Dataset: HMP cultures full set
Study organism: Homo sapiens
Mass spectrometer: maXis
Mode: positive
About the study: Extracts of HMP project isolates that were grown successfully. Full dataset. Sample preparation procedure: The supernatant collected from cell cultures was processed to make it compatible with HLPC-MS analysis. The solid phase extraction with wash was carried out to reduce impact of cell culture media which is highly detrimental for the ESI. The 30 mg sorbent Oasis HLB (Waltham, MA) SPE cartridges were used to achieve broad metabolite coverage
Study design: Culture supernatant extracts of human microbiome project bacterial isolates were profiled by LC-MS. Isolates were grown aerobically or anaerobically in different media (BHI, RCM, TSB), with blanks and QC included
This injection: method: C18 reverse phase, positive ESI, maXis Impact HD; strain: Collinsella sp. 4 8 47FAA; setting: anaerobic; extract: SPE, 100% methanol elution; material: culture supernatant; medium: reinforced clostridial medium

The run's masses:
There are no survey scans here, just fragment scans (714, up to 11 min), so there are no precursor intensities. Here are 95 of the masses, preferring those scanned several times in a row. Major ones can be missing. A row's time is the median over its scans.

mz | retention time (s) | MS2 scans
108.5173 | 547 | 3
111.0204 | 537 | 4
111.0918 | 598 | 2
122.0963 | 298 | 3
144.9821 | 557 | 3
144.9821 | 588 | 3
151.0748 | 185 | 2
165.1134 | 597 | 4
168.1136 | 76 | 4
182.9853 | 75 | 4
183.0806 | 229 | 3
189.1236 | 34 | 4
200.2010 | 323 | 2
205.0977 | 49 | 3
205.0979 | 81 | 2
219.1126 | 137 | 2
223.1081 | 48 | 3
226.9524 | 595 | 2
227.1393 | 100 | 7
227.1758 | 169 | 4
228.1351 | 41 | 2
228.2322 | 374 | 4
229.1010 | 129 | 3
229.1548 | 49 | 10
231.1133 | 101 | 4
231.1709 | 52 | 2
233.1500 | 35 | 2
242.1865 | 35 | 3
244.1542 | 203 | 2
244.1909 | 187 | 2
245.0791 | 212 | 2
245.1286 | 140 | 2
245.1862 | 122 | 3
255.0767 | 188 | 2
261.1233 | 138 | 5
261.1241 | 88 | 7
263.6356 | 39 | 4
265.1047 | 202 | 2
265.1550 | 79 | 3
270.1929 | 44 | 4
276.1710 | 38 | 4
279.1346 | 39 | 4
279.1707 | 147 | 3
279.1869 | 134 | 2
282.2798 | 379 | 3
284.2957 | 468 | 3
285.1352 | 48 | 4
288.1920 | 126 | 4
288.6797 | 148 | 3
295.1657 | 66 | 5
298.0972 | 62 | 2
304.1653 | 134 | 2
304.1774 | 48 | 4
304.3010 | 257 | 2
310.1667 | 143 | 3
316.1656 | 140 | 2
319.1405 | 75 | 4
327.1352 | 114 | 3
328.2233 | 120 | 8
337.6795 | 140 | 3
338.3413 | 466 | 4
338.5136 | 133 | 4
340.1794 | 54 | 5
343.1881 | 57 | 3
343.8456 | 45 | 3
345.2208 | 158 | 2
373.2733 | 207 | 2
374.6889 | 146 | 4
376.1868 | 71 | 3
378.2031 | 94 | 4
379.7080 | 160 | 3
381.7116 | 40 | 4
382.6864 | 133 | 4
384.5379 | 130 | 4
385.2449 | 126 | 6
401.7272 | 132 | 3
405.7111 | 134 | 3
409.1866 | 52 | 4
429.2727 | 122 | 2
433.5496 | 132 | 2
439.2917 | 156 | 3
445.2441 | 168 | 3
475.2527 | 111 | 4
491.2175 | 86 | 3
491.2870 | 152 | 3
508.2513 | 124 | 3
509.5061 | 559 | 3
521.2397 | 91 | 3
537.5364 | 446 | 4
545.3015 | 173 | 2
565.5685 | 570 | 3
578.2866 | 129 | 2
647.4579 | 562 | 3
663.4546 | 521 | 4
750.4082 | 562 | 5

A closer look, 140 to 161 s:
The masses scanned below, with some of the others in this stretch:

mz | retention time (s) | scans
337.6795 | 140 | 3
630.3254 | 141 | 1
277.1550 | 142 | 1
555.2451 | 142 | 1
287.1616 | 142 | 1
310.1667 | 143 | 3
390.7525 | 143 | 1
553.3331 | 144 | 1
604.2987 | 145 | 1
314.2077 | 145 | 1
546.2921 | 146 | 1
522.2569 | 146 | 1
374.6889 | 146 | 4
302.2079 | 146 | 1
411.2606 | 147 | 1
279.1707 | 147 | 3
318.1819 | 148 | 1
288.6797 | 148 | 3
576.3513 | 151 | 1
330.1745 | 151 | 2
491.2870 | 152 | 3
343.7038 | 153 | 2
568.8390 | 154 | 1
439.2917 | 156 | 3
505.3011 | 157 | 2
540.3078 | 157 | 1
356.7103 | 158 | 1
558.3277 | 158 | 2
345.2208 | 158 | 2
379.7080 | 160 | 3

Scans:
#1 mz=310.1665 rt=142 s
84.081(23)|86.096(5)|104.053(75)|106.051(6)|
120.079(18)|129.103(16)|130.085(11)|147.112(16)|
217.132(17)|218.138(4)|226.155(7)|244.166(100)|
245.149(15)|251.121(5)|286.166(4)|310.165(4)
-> Small ions: 129.103 C6H13N2O+, 86.096 C5H12N+, 84.081 C5H10N+. Commonly read as 84.081 (lysine or pipecolate immonium), though other structures fit.

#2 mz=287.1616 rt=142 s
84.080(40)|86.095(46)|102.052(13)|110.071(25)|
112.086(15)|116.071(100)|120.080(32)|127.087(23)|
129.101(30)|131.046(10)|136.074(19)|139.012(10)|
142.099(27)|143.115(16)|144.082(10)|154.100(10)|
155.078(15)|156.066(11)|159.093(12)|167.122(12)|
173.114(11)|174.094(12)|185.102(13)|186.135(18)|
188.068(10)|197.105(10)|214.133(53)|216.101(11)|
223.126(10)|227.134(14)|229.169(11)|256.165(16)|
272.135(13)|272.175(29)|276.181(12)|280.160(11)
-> Small ions: 127.087 C6H11N2O+, 120.080 C8H10N+, 116.071 C5H10NO2+, 86.095 C5H12N+, 84.080 C5H10N+. Commonly read as 120.080 (phenylalanine immonium), 86.095 (leucine or isoleucine immonium), 84.080 (lysine or pipecolate immonium), though other structures fit.

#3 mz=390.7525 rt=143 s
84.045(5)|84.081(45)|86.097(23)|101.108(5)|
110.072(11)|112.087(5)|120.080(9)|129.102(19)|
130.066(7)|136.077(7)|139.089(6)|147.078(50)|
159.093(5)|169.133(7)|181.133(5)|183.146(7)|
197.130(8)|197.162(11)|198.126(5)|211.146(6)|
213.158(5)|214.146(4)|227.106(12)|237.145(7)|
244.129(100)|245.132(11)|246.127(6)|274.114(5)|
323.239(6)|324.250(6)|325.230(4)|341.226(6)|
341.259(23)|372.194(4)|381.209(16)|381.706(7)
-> Small ions: 120.080 C8H10N+, 86.097 C5H12N+, 84.081 C5H10N+. Commonly read as 86.097 (leucine or isoleucine immonium), 84.081 (lysine or pipecolate immonium), though other structures fit.

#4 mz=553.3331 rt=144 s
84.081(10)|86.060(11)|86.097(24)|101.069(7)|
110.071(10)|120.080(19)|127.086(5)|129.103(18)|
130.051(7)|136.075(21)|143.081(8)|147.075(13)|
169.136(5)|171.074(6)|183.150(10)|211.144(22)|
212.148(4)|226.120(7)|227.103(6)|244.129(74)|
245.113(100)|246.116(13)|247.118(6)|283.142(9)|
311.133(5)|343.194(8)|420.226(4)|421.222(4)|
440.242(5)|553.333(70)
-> C26H45N6O7+; most likely C26H44N6O7 as [M+H]+. No structure assigned. A better scan would help confirm this. Estimated probability 0.70.
Possible structures for C26H44N6O7 [M+H]+ (probability):
CC(C)CC(N)C(=O)N1CCCC1C(=O)NC(C(=O)N1CCCC1C(=O)NC(CCC(N)=O)C(=O)O)C(C)C: 0.24
none of these: 0.76
Peak formulas, by exact mass:
553.333 C26H45N6O7+ (precursor)
311.133 C13H19N4O5+
283.142 C17H19N2O2+
244.129 C10H18N3O4+
211.144 C11H19N2O2+
183.150 C10H19N2O+
143.081 C6H11N2O2+
136.075 C8H10NO+
129.103 C6H13N2O+
127.086 C6H11N2O+
120.080 C8H10N+
110.071 C5H8N3+
86.097 C5H12N+
86.060 C4H8NO+
84.081 C5H10N+

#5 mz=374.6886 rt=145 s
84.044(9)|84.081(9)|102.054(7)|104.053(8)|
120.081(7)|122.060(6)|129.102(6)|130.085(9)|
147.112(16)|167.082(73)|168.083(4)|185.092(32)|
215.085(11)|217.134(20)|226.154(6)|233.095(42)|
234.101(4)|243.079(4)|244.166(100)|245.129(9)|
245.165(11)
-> Small ions: 147.112 C6H15N2O2+, 120.081 C8H10N+, 102.054 C4H8NO2+, 84.081 C5H10N+, 84.044 C4H6NO+.

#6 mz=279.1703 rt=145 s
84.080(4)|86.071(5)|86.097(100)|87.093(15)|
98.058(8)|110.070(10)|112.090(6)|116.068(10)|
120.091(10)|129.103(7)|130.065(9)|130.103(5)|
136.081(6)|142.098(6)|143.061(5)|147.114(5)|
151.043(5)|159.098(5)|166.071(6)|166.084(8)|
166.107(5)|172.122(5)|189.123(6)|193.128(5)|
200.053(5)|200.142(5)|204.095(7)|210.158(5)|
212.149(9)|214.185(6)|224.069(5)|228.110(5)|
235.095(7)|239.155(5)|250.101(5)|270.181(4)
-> C15H23N2O3+; most likely C15H22N2O3 as [M+H]+. No structure assigned. Estimated probability 0.83.
Peak formulas, by exact mass:
200.142 C14H18N+ loss of CH5NO3
189.123 C8H17N2O3+ loss of C7H6
143.061 C9H7N2+
130.065 C9H8N+ loss of C6H15NO3
129.103 C6H13N2O+ loss of C9H10O2
87.093 C4H11N2+ loss of C11H12O3
86.097 C5H12N+ loss of C10H11NO3
84.080 C5H10N+ loss of C10H13NO3

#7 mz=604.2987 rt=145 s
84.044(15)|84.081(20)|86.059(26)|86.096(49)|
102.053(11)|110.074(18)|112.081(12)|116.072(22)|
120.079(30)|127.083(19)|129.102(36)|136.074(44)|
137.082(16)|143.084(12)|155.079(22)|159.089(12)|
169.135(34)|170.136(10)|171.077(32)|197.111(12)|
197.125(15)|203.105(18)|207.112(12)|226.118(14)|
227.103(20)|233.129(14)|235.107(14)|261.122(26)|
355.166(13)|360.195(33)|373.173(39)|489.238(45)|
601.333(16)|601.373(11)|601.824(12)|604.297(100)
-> Tentatively beta-casochemotide-1, CC(C)C(NC(=O)C1CCCN1C(=O)C(N)Cc1ccc(O)cc1)C(=O)NC(CCC(=O)O)C(=O)N1CCCC1C(=O)O or a related isomer (C29H41N5O9, [M+H]+). Estimated probability 0.50. Likely class: Polypeptides.
Peak formulas, by exact mass:
604.297 C29H42N5O9+ (precursor)
355.166 C20H23N2O4+
261.122 C14H17N2O3+
235.107 C12H15N2O3+
233.129 C13H17N2O2+
227.103 C10H15N2O4+
226.118 C10H16N3O3+
207.112 C11H15N2O2+
203.105 C13H15O2+
197.125 C5H17N4O4+
171.077 C7H11N2O3+
155.079 C5H9N5O+•
143.084 C11H11+
137.082 C6H9N4+
129.102 C6H13N2O+
120.079 C8H10N+
86.096 C5H12N+
86.059 C4H8NO+
84.081 C5H10N+
84.044 C4H6NO+

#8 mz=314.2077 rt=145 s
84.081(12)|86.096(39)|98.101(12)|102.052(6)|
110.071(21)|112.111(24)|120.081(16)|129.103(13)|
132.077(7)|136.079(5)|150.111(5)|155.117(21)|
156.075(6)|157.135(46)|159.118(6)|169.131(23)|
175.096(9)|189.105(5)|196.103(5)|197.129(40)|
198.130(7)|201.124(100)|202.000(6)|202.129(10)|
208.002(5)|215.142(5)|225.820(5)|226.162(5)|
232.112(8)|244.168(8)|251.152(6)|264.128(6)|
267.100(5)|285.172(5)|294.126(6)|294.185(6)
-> Ion formula C15H28N3O4+; adduct and structure open. Estimated probability 0.97. Likely class: Carboxylic acids and derivatives. A better scan would help confirm this.
Peak formulas, by exact mass:
201.124 C9H17N2O3+ loss of C6H11NO
197.129 C10H17N2O2+ loss of C5H11NO2
175.096 C8H15O4+ loss of C7H13N3
156.075 C6H10N3O2+ loss of C9H18O2
155.117 C8H15N2O+ loss of C7H13NO3
132.077 C4H10N3O2+ loss of C11H18O2
120.081 C8H10N+ loss of C7H18N2O4
112.111 C7H14N+
110.071 C5H8N3+
86.096 C5H12N+
84.081 C5H10N+

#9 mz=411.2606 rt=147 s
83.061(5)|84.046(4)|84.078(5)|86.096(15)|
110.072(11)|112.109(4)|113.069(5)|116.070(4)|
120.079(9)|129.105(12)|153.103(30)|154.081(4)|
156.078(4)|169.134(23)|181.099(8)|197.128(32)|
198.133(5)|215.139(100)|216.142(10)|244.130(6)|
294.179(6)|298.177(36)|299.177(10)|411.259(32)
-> C20H35N4O5+; most likely C20H34N4O5 as [M+H]+. No structure assigned. Estimated probability 0.88.
Peak formulas, by exact mass:
411.259 C20H35N4O5+ (precursor)
299.177 C18H23N2O2+
294.179 C15H24N3O3+ loss of C5H11NO2
215.139 C10H19N2O3+ loss of C10H16N2O2
197.128 C10H17N2O2+
169.134 C9H17N2O+
154.081 C3H12N3O4+
153.103 C8H13N2O+
116.070 C5H10NO2+
113.069 C5H9N2O+
110.072 C5H8N3+
86.096 C5H12N+
83.061 C4H7N2+

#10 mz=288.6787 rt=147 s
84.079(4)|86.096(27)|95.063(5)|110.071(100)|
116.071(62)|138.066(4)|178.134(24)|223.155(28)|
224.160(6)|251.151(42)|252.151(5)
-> Small ions: 86.096 C5H12N+. Commonly read as 86.096 (leucine or isoleucine immonium), though other structures fit.

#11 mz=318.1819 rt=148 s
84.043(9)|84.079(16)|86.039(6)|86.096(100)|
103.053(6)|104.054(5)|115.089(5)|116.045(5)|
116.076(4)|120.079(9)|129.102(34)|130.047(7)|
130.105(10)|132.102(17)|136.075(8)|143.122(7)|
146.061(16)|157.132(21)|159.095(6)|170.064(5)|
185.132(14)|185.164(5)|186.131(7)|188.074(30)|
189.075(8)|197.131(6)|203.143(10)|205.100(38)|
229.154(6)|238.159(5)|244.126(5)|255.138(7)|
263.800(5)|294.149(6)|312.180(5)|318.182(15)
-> Tentatively H-ile-trp-oh, CCC(C)C(N)C(=O)NC(Cc1c[nH]c2ccccc12)C(=O)O or a related isomer (C17H23N3O3, [M+H]+). Estimated probability 0.52. Likely class: Carboxylic acids and derivatives.
Peak formulas, by exact mass:
318.182 C17H24N3O3+ (precursor)
229.154 C11H21N2O3+ loss of C6H3N
205.100 C16H13+
203.143 C14H19O+ loss of C3H5N3O2
197.131 C15H17+ loss of C2H7N3O3
185.132 C14H17+ loss of C3H7N3O3
157.132 C8H17N2O+ loss of C9H7NO2
136.075 C8H10NO+ loss of C9H14N2O2
132.102 C6H14NO2+ loss of C11H10N2O
129.102 C6H13N2O+ loss of C11H11NO2
116.045 C3H6N3O2+
103.053 C8H7+
86.096 C5H12N+
84.079 C5H10N+
84.043 C4H6NO+

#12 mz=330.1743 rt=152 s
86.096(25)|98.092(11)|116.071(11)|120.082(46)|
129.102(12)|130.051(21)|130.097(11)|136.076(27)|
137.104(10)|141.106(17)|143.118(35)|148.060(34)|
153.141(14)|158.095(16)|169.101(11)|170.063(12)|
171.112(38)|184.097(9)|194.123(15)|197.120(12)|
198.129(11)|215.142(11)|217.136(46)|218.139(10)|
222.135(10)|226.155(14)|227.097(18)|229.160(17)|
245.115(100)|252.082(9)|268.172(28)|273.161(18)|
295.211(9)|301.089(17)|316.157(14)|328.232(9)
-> Small ions: 169.101 C13H13+, 116.071 C5H10NO2+, 86.096 C5H12N+. Commonly read as 86.096 (leucine or isoleucine immonium), though other structures fit.

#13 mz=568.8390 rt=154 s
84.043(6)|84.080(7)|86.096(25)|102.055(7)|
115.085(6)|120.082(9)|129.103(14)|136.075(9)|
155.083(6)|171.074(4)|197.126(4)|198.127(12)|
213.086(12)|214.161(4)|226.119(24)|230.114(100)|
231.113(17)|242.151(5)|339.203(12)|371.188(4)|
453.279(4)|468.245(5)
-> Small ions: 120.082 C8H10N+, 115.085 C5H11N2O+, 102.055 C4H8NO2+, 86.096 C5H12N+, 84.080 C5H10N+. Commonly read as 86.096 (leucine or isoleucine immonium), though other structures fit.

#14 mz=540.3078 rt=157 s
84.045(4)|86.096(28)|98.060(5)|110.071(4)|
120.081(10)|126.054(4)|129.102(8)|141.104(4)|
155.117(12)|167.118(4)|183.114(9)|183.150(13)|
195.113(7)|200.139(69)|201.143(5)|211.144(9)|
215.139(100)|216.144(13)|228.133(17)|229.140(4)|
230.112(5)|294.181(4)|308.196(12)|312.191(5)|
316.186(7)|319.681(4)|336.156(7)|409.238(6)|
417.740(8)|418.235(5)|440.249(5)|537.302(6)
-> Small ions: 120.081 C8H10N+, 86.096 C5H12N+. Commonly read as 86.096 (leucine or isoleucine immonium), though other structures fit.

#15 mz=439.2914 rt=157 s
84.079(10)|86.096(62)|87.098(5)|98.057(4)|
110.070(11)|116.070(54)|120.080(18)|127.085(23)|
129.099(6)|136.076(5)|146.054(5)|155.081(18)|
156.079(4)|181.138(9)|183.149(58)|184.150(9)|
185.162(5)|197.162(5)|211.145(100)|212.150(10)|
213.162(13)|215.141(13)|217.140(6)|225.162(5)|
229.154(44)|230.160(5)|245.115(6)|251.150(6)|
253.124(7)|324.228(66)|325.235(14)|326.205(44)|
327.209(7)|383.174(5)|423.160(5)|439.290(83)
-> C22H39N4O5+; most likely C22H38N4O5 as [M+H]+. No structure assigned. Estimated probability 0.94. Likely class: Polypeptides.
Peak formulas, by exact mass:
439.290 C22H39N4O5+ (precursor)
326.205 C16H28N3O4+ loss of C6H11NO
324.228 C17H30N3O3+ loss of C5H9NO2
251.150 C12H19N4O2+ loss of C10H20O3
229.154 C11H21N2O3+
225.162 C17H21+
215.141 C15H19O+
213.162 C16H21+
183.149 C10H19N2O+
156.079 C11H10N+
155.081 C7H11N2O2+
136.076 C8H10NO+
127.085 C6H11N2O+
120.080 C8H10N+
116.070 C5H10NO2+
110.070 C5H8N3+
86.096 C5H12N+

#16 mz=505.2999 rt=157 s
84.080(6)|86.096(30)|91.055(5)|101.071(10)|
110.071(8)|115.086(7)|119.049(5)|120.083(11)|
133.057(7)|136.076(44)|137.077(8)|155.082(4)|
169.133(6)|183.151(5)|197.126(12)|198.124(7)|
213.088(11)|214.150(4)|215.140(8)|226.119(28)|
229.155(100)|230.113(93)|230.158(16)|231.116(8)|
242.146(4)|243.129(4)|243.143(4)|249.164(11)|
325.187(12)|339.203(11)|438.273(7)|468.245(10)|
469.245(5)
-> C26H41N4O6+; most likely C26H40N4O6 as [M+H]+. No structure assigned. Estimated probability 0.86.
Peak formulas, by exact mass:
325.187 C15H25N4O4+ loss of C11H16O2
249.164 C19H21+
243.143 C10H19N4O3+
243.129 C6H19N4O6+
230.113 C9H16N3O4+
229.155 C11H21N2O3+
226.119 C10H16N3O3+
215.140 C10H19N2O3+
213.088 C9H13N2O4+
198.124 C9H16N3O2+
169.133 C9H17N2O+
155.082 C7H11N2O2+
136.076 C8H10NO+
119.049 C8H7O+
115.086 C5H11N2O+
110.071 C5H8N3+
101.071 C4H9N2O+
91.055 C7H7+
86.096 C5H12N+
84.080 C5H10N+

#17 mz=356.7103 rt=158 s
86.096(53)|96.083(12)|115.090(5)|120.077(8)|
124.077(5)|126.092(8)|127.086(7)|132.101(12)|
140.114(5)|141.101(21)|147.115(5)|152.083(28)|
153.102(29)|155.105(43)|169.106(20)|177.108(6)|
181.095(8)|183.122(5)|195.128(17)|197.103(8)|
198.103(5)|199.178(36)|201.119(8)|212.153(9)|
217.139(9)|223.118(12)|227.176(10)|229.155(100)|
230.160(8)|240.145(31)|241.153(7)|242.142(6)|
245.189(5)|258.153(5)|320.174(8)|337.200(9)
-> Small ions: 126.092 C7H12NO+, 86.096 C5H12N+. Commonly read as 86.096 (leucine or isoleucine immonium), though other structures fit.

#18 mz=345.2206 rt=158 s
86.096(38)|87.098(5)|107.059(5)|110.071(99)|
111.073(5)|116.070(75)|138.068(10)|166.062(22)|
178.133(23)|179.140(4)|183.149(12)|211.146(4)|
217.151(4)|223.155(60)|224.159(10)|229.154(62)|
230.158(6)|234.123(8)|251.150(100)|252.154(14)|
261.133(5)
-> Small ions: 116.070 C5H10NO2+, 86.096 C5H12N+. Commonly read as 86.096 (leucine or isoleucine immonium), though other structures fit.

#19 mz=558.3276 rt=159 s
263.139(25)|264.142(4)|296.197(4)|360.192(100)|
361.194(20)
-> [M+H]+ of C29H43N5O6; probably CC(C)C(N)C(=O)NC(C(=O)N1CCCC1C(=O)N1CCCC1C(=O)NC(Cc1ccccc1)C(=O)O)C(C)C or a near isomer. Estimated probability 0.77. Likely class: Polypeptides.
Peak formulas, by exact mass:
360.192 C19H26N3O4+ loss of C10H18N2O2
296.197 C15H26N3O3+
263.139 C14H19N2O3+

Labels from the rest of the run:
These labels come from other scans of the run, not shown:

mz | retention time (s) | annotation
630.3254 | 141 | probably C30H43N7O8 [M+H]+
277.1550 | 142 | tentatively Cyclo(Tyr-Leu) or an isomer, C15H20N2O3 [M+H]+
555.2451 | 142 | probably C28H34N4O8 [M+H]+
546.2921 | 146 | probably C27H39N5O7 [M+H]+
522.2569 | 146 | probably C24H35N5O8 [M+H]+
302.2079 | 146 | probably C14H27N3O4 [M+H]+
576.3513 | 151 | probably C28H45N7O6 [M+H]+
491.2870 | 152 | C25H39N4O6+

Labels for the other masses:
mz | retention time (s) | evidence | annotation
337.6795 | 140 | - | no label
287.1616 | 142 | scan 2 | no label
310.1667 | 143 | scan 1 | no label
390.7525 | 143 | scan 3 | no label
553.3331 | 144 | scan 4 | probably C26H44N6O7 [M+H]+
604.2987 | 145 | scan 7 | tentatively beta-casochemotide-1 or an isomer, C29H41N5O9 [M+H]+
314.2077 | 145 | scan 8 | probably C15H28N3O4+
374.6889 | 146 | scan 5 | no label
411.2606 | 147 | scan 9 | probably C20H34N4O5 [M+H]+
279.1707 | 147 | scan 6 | probably C15H22N2O3 [M+H]+
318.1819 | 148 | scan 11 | tentatively H-ile-trp-oh or an isomer, C17H23N3O3 [M+H]+
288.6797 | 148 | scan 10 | no label
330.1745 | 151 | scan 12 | no label
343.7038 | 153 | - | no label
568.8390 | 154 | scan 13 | no label
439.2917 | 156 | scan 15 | probably C22H38N4O5 [M+H]+
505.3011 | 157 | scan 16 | probably C26H40N4O6 [M+H]+
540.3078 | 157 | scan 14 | no label
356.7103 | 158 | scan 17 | no label
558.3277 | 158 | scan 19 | likely CC(C)C(N)C(=O)NC(C(=O)N1CCCC1C(=O)N1CCCC1C(=O)NC(Cc1ccccc1)C(=O)O)C(C)C or an isomer, C29H43N5O6 [M+H]+
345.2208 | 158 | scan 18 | no label
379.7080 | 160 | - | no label